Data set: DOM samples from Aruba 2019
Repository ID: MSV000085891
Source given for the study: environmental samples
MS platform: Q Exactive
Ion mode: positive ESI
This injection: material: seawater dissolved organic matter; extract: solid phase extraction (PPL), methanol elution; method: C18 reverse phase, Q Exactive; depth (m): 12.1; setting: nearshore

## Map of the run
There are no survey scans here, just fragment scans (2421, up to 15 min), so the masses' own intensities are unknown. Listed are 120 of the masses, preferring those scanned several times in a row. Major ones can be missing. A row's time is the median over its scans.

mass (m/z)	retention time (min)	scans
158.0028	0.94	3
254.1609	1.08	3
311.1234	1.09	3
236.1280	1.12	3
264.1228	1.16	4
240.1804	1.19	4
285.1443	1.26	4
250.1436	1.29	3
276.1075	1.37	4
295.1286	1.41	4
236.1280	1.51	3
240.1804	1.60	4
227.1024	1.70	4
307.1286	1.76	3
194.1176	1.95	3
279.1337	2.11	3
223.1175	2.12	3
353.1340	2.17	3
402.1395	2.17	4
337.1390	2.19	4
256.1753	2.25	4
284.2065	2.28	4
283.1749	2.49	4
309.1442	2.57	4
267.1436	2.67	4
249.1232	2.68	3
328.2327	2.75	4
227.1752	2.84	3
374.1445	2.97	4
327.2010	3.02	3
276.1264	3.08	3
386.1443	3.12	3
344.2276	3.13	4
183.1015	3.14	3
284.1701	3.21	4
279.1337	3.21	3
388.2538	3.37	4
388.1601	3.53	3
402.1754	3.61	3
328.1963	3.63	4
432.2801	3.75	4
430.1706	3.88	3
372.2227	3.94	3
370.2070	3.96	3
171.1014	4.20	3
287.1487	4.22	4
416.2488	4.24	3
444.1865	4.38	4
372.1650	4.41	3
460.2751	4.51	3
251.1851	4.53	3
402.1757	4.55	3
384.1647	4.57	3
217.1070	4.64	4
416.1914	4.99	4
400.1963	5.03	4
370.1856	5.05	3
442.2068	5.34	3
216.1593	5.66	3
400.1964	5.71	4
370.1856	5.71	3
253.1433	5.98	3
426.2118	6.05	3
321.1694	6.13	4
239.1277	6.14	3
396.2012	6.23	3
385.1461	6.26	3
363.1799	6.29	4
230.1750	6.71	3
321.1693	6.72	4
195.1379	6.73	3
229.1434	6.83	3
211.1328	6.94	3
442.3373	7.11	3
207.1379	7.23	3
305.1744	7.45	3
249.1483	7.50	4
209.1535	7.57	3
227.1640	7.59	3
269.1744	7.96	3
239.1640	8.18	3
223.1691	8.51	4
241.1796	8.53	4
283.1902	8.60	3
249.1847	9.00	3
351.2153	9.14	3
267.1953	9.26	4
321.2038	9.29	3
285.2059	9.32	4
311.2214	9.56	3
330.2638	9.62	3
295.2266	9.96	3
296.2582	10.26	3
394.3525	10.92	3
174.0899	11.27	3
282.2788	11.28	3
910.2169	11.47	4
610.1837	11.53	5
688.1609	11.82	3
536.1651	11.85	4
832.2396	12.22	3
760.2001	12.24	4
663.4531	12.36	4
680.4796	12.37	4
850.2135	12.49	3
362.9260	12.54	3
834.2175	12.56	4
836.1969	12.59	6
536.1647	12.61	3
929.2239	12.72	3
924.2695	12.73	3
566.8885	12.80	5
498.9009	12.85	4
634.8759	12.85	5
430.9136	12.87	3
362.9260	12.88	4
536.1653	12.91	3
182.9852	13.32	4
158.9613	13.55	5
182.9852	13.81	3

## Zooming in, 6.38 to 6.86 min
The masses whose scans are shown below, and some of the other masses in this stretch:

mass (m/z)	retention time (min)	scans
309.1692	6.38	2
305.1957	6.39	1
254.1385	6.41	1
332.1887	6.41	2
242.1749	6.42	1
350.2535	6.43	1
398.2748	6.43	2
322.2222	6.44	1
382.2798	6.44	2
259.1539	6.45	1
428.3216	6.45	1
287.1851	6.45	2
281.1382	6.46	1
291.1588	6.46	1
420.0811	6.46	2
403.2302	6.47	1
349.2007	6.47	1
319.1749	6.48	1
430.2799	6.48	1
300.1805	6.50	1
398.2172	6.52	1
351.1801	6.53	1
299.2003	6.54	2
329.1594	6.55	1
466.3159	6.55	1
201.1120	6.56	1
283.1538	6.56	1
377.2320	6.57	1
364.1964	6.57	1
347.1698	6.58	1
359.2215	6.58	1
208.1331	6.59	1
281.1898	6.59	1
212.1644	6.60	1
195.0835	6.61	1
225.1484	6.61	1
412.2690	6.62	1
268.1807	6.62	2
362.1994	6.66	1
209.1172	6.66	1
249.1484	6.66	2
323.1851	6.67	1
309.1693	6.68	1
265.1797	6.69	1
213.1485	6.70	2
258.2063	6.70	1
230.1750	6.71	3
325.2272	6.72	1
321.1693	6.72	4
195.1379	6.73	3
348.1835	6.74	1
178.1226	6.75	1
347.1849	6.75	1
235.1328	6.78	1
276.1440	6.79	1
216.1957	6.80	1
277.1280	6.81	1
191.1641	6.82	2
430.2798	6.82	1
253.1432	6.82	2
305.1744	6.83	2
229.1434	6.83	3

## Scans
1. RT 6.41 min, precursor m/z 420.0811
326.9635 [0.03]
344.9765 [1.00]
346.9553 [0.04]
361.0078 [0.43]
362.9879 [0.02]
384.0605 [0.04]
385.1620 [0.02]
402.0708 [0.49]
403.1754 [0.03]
Losses from the precursor: H2O to 402.0708, C3H9N to 361.0078. Candidate ion formulas, none certain: C20H23BrNO4+ 0.11. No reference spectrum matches.

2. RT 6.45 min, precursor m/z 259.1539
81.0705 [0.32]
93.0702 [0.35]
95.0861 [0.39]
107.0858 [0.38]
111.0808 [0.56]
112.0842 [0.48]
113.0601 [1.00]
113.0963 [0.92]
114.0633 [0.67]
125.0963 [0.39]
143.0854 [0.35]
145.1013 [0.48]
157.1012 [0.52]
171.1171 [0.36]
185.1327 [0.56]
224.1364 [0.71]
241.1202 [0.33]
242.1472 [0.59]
Ion C13H23O5+, likely [M+H]+ of C13H22O5; structure open.
Ranked candidates for C13H22O5 [M+H]+:
0.07 O=C(O)CCCCCCCC(=O)OCC=CCO (in silico)
0.05 10-(oxiran-2-ylmethoxy)-10-oxodecanoic acid, O=C(O)CCCCCCCCC(=O)OCC1CO1
0.88 something else
Assigned peaks:
157.1012: C12H13+
145.1013: C11H13+
143.0854: C11H11+
125.0963: C8H13O+
113.0963: C7H13O+
113.0601: C6H9O2+
111.0808: C7H11O+
107.0858: C8H11+
95.0861: C7H11+
93.0702: C7H9+
81.0705: C6H9+

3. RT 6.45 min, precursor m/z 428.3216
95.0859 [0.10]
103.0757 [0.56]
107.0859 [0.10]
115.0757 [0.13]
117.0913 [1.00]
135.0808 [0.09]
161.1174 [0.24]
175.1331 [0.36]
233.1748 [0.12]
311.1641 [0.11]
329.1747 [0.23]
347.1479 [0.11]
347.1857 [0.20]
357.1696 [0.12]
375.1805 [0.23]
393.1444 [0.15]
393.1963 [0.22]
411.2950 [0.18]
Ion C20H46NO8+, likely [M+NH4]+ of C20H42O8; structure open.
Assigned peaks:
411.2950: C20H43O8+
233.1748: C12H25O4+
175.1331: C9H19O3+
161.1174: C8H17O3+
135.0808: C9H11O+
117.0913: C6H13O2+
115.0757: C6H11O2+
107.0859: C8H11+
103.0757: C5H11O2+
95.0859: C7H11+

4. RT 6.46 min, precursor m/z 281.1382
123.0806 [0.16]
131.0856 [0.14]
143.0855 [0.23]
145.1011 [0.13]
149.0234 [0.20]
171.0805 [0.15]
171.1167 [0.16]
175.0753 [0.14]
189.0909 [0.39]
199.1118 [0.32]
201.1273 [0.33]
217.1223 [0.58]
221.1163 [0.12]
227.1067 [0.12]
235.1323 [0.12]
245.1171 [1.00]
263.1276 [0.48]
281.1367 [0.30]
Ion C15H21O5+, likely [M+H]+ of C15H20O5; structure open.
Assigned peaks:
281.1367: C15H21O5+ (precursor)
263.1276: C15H19O4+
245.1171: C15H17O3+
235.1323: C14H19O3+
227.1067: C15H15O2+
217.1223: C14H17O2+
201.1273: C14H17O+
199.1118: C14H15O+
189.0909: C12H13O2+
175.0753: C11H11O2+
171.1167: C13H15+
171.0805: C12H11O+
149.0234: C8H5O3+
145.1011: C11H13+
143.0855: C11H11+
131.0856: C10H11+
123.0806: C8H11O+

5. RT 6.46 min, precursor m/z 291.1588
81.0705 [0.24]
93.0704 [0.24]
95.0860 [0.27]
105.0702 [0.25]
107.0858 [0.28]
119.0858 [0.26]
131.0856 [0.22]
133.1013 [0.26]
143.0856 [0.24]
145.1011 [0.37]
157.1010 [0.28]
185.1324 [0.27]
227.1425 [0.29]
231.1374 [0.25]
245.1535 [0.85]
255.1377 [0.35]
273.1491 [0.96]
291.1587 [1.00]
Losses from the precursor: H2O to 273.1491, 2 H2O to 255.1377, CH2O2 to 245.1535, C6H10O4 to 145.1011. Fragments with one fitting formula: 157.1010 C12H13+, 145.1011 C11H13+, 143.0856 C11H11+, 133.1013 C10H13+, 131.0856 C10H11+, 119.0858 C9H11+, 107.0858 C8H11+, 105.0702 C8H9+, 95.0860 C7H11+, 93.0704 C7H9+, 81.0705 C6H9+. No formula scored well. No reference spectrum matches.

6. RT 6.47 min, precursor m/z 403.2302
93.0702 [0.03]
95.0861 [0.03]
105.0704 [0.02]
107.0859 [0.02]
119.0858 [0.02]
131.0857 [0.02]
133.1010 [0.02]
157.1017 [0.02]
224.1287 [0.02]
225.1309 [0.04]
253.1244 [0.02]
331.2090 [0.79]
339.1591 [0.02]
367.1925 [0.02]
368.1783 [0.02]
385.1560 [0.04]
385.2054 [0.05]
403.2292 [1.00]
Ion C18H36NaO8+, likely [M+Na]+ of C18H36O8; structure open.
Ranked candidates for C18H36O8 [M+Na]+:
0.27 CCC(C)COCCOCCOCCOCCOCCOCCC(=O)O
0.22 CCCCCOCCOCCOCCOCCOCCOCCC(=O)O
0.05 CC(O)COC(C)COC(C)COC(C)COC(C)COCCC(=O)O
0.46 something else
Assigned peaks:
403.2292: C18H36NaO8+ (precursor)
331.2090: C15H32NaO6+

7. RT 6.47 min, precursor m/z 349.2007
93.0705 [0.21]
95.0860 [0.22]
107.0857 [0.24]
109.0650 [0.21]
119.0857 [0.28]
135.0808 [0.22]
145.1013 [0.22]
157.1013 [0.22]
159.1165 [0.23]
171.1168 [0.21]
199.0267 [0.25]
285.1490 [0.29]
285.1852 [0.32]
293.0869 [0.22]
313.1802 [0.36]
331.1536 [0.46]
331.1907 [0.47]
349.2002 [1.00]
Ion C20H29O5+, likely [M+H]+ of C20H28O5; structure open.
Assigned peaks:
349.2002: C20H29O5+ (precursor)
331.1907: C20H27O4+
313.1802: C20H25O3+
285.1852: C19H25O2+
285.1490: C18H21O3+
171.1168: C13H15+
159.1165: C12H15+
157.1013: C12H13+
145.1013: C11H13+
135.0808: C9H11O+
119.0857: C9H11+
109.0650: C7H9O+
107.0857: C8H11+
95.0860: C7H11+
93.0705: C7H9+

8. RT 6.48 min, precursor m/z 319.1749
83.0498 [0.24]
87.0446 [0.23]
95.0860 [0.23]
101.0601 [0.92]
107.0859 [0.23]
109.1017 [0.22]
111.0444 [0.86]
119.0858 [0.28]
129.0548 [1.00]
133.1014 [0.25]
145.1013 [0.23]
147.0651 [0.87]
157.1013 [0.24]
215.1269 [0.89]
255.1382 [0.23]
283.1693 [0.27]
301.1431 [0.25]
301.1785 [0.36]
Ion C15H27O7+, likely [M+H]+ of C15H26O7; structure open.
Assigned peaks:
157.1013: C12H13+
147.0651: C6H11O4+
145.1013: C11H13+
133.1014: C10H13+
129.0548: C6H9O3+
119.0858: C9H11+
111.0444: C6H7O2+
109.1017: C8H13+
107.0859: C8H11+
101.0601: C5H9O2+
95.0860: C7H11+
87.0446: C4H7O2+
83.0498: C5H7O+

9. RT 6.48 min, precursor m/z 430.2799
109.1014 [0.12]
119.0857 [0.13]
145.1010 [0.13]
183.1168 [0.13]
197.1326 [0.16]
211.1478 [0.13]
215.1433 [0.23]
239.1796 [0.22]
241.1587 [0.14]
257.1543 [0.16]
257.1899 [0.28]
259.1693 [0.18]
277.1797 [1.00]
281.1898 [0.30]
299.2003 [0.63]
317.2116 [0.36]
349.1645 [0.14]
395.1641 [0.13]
Ion C22H40NO7+, likely [M+NH4]+ of C22H36O7; structure open.
Assigned peaks:
317.2116: C20H29O3+
299.2003: C20H27O2+
281.1898: C20H25O+
215.1433: C15H19O+
211.1478: C16H19+
197.1326: C15H17+
183.1168: C14H15+
145.1010: C11H13+
119.0857: C9H11+
109.1014: C8H13+

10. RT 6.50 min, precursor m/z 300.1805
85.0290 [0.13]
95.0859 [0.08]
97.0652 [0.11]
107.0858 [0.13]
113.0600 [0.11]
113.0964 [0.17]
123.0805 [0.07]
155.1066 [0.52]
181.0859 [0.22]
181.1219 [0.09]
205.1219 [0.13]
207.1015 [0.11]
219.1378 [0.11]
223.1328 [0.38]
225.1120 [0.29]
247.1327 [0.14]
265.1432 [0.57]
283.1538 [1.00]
Ion C15H26NO5+, likely [M+NH4]+ of C15H22O5; structure open.
Assigned peaks:
283.1538: C15H23O5+
265.1432: C15H21O4+
247.1327: C15H19O3+
225.1120: C12H17O4+
223.1328: C13H19O3+
219.1378: C14H19O2+
207.1015: C12H15O3+
205.1219: C13H17O2+
181.1219: C11H17O2+
181.0859: C10H13O3+
155.1066: C9H15O2+
123.0805: C8H11O+
113.0964: C7H13O+
113.0600: C6H9O2+
107.0858: C8H11+
97.0652: C6H9O+
95.0859: C7H11+
85.0290: C4H5O2+

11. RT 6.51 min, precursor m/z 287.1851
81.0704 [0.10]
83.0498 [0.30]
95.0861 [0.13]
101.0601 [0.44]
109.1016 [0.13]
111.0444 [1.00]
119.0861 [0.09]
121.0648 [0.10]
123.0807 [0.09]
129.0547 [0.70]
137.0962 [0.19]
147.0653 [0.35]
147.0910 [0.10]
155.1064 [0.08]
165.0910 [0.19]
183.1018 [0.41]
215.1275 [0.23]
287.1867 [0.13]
Composition C15H27O5+; not identified further.
Assigned peaks:
287.1867: C15H27O5+ (precursor)
215.1275: C11H19O4+
183.1018: C10H15O3+
155.1064: C9H15O2+
147.0653: C6H11O4+
137.0962: C9H13O+
129.0547: C6H9O3+
123.0807: C8H11O+
121.0648: C8H9O+
119.0861: C9H11+
111.0444: C6H7O2+
109.1016: C8H13+
101.0601: C5H9O2+
95.0861: C7H11+
83.0498: C5H7O+
81.0704: C6H9+

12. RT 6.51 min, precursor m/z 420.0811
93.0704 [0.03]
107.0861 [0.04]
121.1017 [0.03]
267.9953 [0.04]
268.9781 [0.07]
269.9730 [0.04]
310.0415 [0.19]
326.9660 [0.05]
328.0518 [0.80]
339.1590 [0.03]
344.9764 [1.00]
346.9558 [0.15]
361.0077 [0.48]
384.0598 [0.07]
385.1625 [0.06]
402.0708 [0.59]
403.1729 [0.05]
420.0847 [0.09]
Losses from the precursor: H2O to 402.0708, C3H9N to 361.0077. Candidate ion formulas, none certain: C16H23ClN3O4S2+ 0.41. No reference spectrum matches.

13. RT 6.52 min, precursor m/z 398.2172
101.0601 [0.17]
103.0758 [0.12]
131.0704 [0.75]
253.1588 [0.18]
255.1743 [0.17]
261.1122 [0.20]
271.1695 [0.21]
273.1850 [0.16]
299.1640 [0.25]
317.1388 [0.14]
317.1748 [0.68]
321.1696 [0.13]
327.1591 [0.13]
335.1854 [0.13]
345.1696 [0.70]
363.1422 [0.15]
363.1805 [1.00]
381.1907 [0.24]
Ion C20H32NO7+, likely [M+NH4]+ of C20H28O7; structure open.
Assigned peaks:
381.1907: C20H29O7+
363.1805: C20H27O6+
345.1696: C20H25O5+
335.1854: C19H27O5+
327.1591: C20H23O4+
321.1696: C18H25O5+
317.1748: C19H25O4+
317.1388: C18H21O5+
299.1640: C19H23O3+
273.1850: C18H25O2+
271.1695: C18H23O2+
255.1743: C18H23O+
253.1588: C18H21O+
131.0704: C6H11O3+
103.0758: C5H11O2+
101.0601: C5H9O2+

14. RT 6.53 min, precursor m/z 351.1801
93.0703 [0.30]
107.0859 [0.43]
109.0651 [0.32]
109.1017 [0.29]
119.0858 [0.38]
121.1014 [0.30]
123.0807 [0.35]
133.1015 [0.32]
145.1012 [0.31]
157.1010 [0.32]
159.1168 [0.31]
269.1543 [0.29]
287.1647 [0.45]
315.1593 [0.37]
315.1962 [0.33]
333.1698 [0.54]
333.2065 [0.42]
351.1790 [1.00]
Ion C19H27O6+, likely [M+H]+ of C19H26O6; structure open.
Assigned peaks:
351.1790: C19H27O6+ (precursor)
333.1698: C19H25O5+
315.1593: C19H23O4+
287.1647: C18H23O3+
269.1543: C18H21O2+
159.1168: C12H15+
157.1010: C12H13+
145.1012: C11H13+
133.1015: C10H13+
123.0807: C8H11O+
121.1014: C9H13+
119.0858: C9H11+
109.1017: C8H13+
109.0651: C7H9O+
107.0859: C8H11+
93.0703: C7H9+

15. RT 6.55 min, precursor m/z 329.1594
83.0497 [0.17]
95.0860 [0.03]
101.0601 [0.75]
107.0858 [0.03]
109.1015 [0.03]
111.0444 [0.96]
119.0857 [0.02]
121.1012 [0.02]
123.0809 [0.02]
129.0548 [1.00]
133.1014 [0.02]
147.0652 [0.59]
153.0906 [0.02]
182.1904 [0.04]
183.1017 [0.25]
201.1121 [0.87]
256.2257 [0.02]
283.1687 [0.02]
Composition C16H25O7+; not identified further.
Ranked candidates for C16H26O8 [M+H-H2O]+:
0.31 6-[4-(5-carboxypentanoyloxy)butoxy]-6-oxohexanoic acid, O=C(O)CCCCC(=O)OCCCCOC(=O)CCCCC(=O)O
0.12 6-[3-(5-carboxypentanoyloxy)butoxy]-6-oxohexanoic acid, CC(CCOC(=O)CCCCC(=O)O)OC(=O)CCCCC(=O)O
0.12 CC(COC(=O)CCCCC(=O)O)COC(=O)CCCCC(=O)O
0.45 something else
Assigned peaks:
201.1121: C10H17O4+
183.1017: C10H15O3+
147.0652: C6H11O4+
129.0548: C6H9O3+
111.0444: C6H7O2+
101.0601: C5H9O2+
83.0497: C5H7O+

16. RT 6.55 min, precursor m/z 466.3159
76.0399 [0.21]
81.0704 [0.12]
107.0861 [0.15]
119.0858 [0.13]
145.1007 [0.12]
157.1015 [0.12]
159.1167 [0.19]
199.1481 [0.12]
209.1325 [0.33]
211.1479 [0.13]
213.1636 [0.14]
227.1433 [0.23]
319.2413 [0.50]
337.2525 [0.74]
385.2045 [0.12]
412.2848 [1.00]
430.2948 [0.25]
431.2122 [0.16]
Level 2: glycocholic acid | C26H43NO6 | [M+H]+ | C12C(O)CC3CC(O)CCC3(C)C1CC(O)C1(C)C(C(C)CCC(=O)NCC(=O)O)CCC21.
Assigned peaks:
430.2948: C26H40NO4+
412.2848: C26H38NO3+
337.2525: C24H33O+
227.1433: C16H19O+
213.1636: C16H21+
211.1479: C16H19+
209.1325: C16H17+
199.1481: C15H19+
159.1167: C12H15+
157.1015: C12H13+
145.1007: C11H13+
119.0858: C9H11+
107.0861: C8H11+
81.0704: C6H9+
76.0399: C2H6NO2+

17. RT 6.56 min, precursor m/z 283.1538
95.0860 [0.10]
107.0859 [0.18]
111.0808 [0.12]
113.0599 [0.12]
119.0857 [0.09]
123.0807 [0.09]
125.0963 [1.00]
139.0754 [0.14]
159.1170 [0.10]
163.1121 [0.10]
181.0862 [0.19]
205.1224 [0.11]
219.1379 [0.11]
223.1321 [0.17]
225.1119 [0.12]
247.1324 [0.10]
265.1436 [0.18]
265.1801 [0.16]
Elutes with scan 10, and together they fit one molecule, C15H22O5, as [M+NH4]+ there and [M+H]+ here. That would make the ion C15H23O5+.
Assigned peaks:
265.1436: C15H21O4+
247.1324: C15H19O3+
225.1119: C12H17O4+
219.1379: C14H19O2+
205.1224: C13H17O2+
181.0862: C10H13O3+
163.1121: C11H15O+
159.1170: C12H15+
139.0754: C8H11O2+
125.0963: C8H13O+
123.0807: C8H11O+
119.0857: C9H11+
113.0599: C6H9O2+
111.0808: C7H11O+
107.0859: C8H11+
95.0860: C7H11+

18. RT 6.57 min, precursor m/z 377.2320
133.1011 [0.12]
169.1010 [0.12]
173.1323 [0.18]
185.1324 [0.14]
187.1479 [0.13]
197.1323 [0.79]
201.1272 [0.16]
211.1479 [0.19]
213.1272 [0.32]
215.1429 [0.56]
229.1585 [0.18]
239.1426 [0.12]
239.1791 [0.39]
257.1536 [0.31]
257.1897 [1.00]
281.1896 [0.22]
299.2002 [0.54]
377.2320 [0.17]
Composition C22H33O5+; not identified further.
Assigned peaks:
377.2320: C22H33O5+ (precursor)
299.2002: C20H27O2+
281.1896: C20H25O+
257.1897: C18H25O+
257.1536: C17H21O2+
239.1791: C18H23+
229.1585: C16H21O+
215.1429: C15H19O+
213.1272: C15H17O+
211.1479: C16H19+
201.1272: C14H17O+
197.1323: C15H17+
187.1479: C14H19+
185.1324: C14H17+
173.1323: C13H17+
169.1010: C13H13+
133.1011: C10H13+

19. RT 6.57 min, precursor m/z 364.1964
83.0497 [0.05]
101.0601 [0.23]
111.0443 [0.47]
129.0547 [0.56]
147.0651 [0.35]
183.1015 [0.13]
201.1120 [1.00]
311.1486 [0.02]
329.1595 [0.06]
[M+NH4]+ of C16H26O8; best candidate, uncertain: 6-[4-(5-carboxypentanoyloxy)butoxy]-6-oxohexanoic acid, O=C(O)CCCCC(=O)OCCCCOC(=O)CCCCC(=O)O.
Ranked candidates for C16H26O8 [M+NH4]+:
0.63 6-[4-(5-carboxypentanoyloxy)butoxy]-6-oxohexanoic acid, O=C(O)CCCCC(=O)OCCCCOC(=O)CCCCC(=O)O
0.15 6-[3-(5-carboxypentanoyloxy)butoxy]-6-oxohexanoic acid, CC(CCOC(=O)CCCCC(=O)O)OC(=O)CCCCC(=O)O
0.22 something else
Assigned peaks:
329.1595: C16H25O7+
201.1120: C10H17O4+
183.1015: C10H15O3+
147.0651: C6H11O4+
129.0547: C6H9O3+
111.0443: C6H7O2+
101.0601: C5H9O2+
83.0497: C5H7O+

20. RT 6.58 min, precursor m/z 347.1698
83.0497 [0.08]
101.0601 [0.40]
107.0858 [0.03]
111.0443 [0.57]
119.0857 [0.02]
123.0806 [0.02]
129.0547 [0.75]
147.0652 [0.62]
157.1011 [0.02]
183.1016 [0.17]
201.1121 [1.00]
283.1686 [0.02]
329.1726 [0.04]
Appears at about the same time as scan 19, and together they fit one molecule, C16H26O8, as [M+NH4]+ there and [M+H]+ here. The ion is then C16H27O8+.
Assigned peaks:
201.1121: C10H17O4+
183.1016: C10H15O3+
147.0652: C6H11O4+
129.0547: C6H9O3+
111.0443: C6H7O2+
101.0601: C5H9O2+
83.0497: C5H7O+

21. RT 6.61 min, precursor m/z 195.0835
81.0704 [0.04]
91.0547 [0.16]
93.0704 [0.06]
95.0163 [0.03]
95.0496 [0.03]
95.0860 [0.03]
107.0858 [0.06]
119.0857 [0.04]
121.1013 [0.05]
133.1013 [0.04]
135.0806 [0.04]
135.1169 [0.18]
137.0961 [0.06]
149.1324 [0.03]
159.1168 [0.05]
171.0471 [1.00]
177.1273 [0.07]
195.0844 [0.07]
Fragments with one fitting formula: 137.0961 C9H13O+, 135.1169 C10H15+, 121.1013 C9H13+, 107.0858 C8H11+, 93.0704 C7H9+, 91.0547 C7H7+. Often a marker: 91.0547 (benzyl or tropylium); isomers are possible. No formula scored well. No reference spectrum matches.

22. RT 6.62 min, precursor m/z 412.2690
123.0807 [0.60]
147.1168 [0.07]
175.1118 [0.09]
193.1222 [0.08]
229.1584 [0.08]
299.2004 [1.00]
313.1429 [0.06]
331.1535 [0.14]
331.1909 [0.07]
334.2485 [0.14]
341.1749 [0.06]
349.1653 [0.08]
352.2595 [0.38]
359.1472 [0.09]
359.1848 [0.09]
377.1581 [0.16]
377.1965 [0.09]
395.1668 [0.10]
Ion C22H38NO6+, likely [M+NH4]+ of C22H34O6; structure open.
Assigned peaks:
331.1909: C20H27O4+
299.2004: C20H27O2+
193.1222: C12H17O2+
175.1118: C12H15O+
147.1168: C11H15+
123.0807: C8H11O+

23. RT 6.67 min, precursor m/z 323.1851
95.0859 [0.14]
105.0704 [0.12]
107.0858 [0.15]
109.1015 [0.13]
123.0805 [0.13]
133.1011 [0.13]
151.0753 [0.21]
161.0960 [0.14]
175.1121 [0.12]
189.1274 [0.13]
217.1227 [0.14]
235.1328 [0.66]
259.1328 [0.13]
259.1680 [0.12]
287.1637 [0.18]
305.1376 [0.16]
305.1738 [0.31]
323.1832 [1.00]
Losses from the precursor: 2 H2O to 287.1637. Fragments with one fitting formula: 133.1011 C10H13+, 123.0805 C8H11O+, 109.1015 C8H13+, 107.0858 C8H11+, 105.0704 C8H9+, 95.0859 C7H11+. No formula scored well. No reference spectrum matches.

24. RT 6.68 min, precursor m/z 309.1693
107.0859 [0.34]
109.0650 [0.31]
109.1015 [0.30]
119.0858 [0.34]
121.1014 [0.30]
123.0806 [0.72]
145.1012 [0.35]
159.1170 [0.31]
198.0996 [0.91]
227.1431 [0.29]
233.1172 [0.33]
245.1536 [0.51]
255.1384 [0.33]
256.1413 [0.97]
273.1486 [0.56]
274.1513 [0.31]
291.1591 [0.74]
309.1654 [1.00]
Losses from the precursor: H2O to 291.1591, 2 H2O to 273.1486, 3 H2O to 255.1384, CH2O2 + H2O to 245.1536. Fragments with one fitting formula: 159.1170 C12H15+, 145.1012 C11H13+, 123.0806 C8H11O+, 121.1014 C9H13+, 119.0858 C9H11+, 109.1015 C8H13+, 109.0650 C7H9O+, 107.0859 C8H11+. No formula scored well. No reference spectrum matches.

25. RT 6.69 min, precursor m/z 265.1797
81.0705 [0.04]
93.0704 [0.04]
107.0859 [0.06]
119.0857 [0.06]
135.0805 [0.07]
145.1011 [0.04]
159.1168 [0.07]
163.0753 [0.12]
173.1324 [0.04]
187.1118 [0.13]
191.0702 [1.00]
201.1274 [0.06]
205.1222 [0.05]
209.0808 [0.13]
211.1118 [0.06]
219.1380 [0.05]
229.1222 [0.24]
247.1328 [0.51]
Composition C16H25O3+; not identified further. Another ion of the same compound would help confirm this. Much of the strong signal is not assigned to this ion.

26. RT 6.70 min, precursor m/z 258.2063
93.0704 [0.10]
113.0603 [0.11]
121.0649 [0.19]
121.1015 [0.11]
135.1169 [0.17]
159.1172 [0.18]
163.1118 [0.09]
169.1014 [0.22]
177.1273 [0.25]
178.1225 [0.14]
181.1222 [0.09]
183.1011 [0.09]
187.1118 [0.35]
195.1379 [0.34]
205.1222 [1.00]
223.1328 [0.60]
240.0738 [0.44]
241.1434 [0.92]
Ion C14H28NO3+, likely [M+NH4]+ of C14H24O3; structure open. Much of the strong signal is not assigned to this ion.

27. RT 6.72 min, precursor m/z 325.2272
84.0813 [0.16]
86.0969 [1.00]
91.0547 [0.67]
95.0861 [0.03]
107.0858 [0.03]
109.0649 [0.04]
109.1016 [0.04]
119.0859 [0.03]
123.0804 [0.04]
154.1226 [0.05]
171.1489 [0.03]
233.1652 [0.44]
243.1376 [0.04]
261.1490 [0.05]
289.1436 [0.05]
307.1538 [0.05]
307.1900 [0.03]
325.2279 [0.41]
[M]+ of C21H29N2O, probably Denatonium, CC[N+](CC)(CC(=O)Nc1c(C)cccc1C)Cc1ccccc1.
Ranked candidates for C21H29N2O [M]+:
0.87 Denatonium, CC[N+](CC)(CC(=O)Nc1c(C)cccc1C)Cc1ccccc1
0.13 something else
Assigned peaks:
325.2279: C21H29N2O+ (precursor)
233.1652: C14H21N2O+
154.1226: C9H16NO+
91.0547: C7H7+ benzyl/tropylium
86.0969: C5H12N+
84.0813: C5H10N+

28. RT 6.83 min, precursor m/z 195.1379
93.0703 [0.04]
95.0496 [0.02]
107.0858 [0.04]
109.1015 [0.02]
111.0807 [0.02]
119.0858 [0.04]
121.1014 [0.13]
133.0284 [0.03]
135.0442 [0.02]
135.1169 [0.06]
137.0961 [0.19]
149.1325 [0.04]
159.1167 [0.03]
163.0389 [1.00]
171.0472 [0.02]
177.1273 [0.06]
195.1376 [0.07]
Composition C12H19O2+; not identified further. Much of the strong signal is not assigned to this ion.

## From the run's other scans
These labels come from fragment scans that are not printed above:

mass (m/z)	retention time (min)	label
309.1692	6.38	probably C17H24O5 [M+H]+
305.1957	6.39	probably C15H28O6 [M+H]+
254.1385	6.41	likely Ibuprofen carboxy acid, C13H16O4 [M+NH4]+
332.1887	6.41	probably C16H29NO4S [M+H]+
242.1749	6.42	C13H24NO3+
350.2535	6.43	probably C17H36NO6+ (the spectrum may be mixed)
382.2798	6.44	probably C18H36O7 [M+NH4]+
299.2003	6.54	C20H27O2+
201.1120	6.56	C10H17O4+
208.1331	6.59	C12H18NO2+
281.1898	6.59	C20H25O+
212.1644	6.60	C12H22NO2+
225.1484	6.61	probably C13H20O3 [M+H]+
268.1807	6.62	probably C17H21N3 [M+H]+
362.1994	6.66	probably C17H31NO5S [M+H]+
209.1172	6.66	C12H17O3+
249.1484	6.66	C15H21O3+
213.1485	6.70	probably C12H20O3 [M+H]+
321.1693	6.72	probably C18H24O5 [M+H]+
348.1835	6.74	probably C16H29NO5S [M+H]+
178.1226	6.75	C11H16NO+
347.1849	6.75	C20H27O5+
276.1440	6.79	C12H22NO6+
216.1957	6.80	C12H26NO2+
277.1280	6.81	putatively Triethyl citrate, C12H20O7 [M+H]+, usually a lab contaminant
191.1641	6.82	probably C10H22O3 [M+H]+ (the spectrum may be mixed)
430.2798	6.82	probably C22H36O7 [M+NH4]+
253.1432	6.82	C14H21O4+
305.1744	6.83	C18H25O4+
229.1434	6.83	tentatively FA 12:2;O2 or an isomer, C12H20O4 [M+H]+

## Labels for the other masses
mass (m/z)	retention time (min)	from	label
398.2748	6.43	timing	probably [M+NH4]+ of the molecule that gives 403.2302 (C18H36O8)
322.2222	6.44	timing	probably [M+NH4]+ of the molecule that gives 305.1957 (C15H28O6)
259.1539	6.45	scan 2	probably C13H22O5 [M+H]+
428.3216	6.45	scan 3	probably C20H42O8 [M+NH4]+
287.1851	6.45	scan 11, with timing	probably [M+H-H2O]+ of the molecule that gives 305.1957 (C15H28O6)
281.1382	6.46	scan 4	probably C15H20O5 [M+H]+
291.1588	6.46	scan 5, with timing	probably [M+H-H2O]+ of the molecule that gives 309.1692 (C17H24O5)
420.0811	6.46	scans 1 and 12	unknown
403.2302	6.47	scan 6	probably C18H36O8 [M+Na]+
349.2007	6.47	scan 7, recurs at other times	probably C20H28O5 [M+H]+ (perhaps background, or a peak's tail)
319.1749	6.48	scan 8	probably C15H26O7 [M+H]+
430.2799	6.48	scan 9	probably C22H36O7 [M+NH4]+
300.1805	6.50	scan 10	probably C15H22O5 [M+NH4]+
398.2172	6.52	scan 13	probably C20H28O7 [M+NH4]+
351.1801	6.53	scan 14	probably C19H26O6 [M+H]+
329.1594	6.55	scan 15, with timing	probably [M+H-H2O]+ of the molecule that gives 364.1964 (C16H26O8), usually a lab contaminant
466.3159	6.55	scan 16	putatively glycocholic acid, C26H43NO6 [M+H]+
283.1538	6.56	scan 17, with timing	probably [M+H]+ of the molecule that gives 300.1805 (C15H22O5)
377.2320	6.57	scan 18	C22H33O5+
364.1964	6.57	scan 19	tentatively 6-[4-(5-carboxypentanoyloxy)butoxy]-6-oxohexanoic acid, C16H26O8 [M+NH4]+, usually a lab contaminant
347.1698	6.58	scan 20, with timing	probably [M+H]+ of the molecule that gives 364.1964 (C16H26O8), usually a lab contaminant
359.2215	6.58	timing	probably [M+H-2H2O]+ of the molecule that gives 412.2690 (C22H34O6)
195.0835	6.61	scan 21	unknown
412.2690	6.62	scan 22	probably C22H34O6 [M+NH4]+
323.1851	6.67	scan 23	unknown
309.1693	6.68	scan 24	unknown
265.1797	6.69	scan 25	probably C16H25O3+ (the spectrum may be mixed)
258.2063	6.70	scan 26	probably C14H24O3 [M+NH4]+ (the spectrum may be mixed)
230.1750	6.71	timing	probably [M+NH4]+ of the molecule that gives 213.1485 (C12H20O3)
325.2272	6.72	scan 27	likely Denatonium, C21H29N2O [M]+, usually a lab contaminant
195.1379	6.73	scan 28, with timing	probably [M+H-H2O]+ of the molecule that gives 213.1485 (C12H20O3)
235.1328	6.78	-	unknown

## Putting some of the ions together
- At 6.38 min, 2 masses probably come from one molecule, C17H24O5: 309.1692 [M+H]+ and 291.1588 [M+H-H2O]+.
- At 6.39 min, 3 masses probably come from one molecule, C15H28O6: 305.1957 [M+H]+, 322.2222 [M+NH4]+ and 287.1851 [M+H-H2O]+.
- At 6.47 min, 2 masses probably come from one molecule, C18H36O8: 403.2302 [M+Na]+ and 398.2748 [M+NH4]+.
- At 6.50 min, 2 masses probably come from one molecule, C15H22O5: 300.1805 [M+NH4]+ and 283.1538 [M+H]+.
- At 6.57 min, 3 masses probably come from one molecule, tentatively 6-[4-(5-carboxypentanoyloxy)butoxy]-6-oxohexanoic acid (C16H26O8), usually a lab contaminant: 364.1964 [M+NH4]+, 347.1698 [M+H]+ and 329.1594 [M+H-H2O]+.
- At 6.62 min, 2 masses probably come from one molecule, C22H34O6: 412.2690 [M+NH4]+ and 359.2215 [M+H-2H2O]+.
- At 6.70 min, 3 masses probably come from one molecule, C12H20O3: 213.1485 [M+H]+, 230.1750 [M+NH4]+ and 195.1379 [M+H-H2O]+.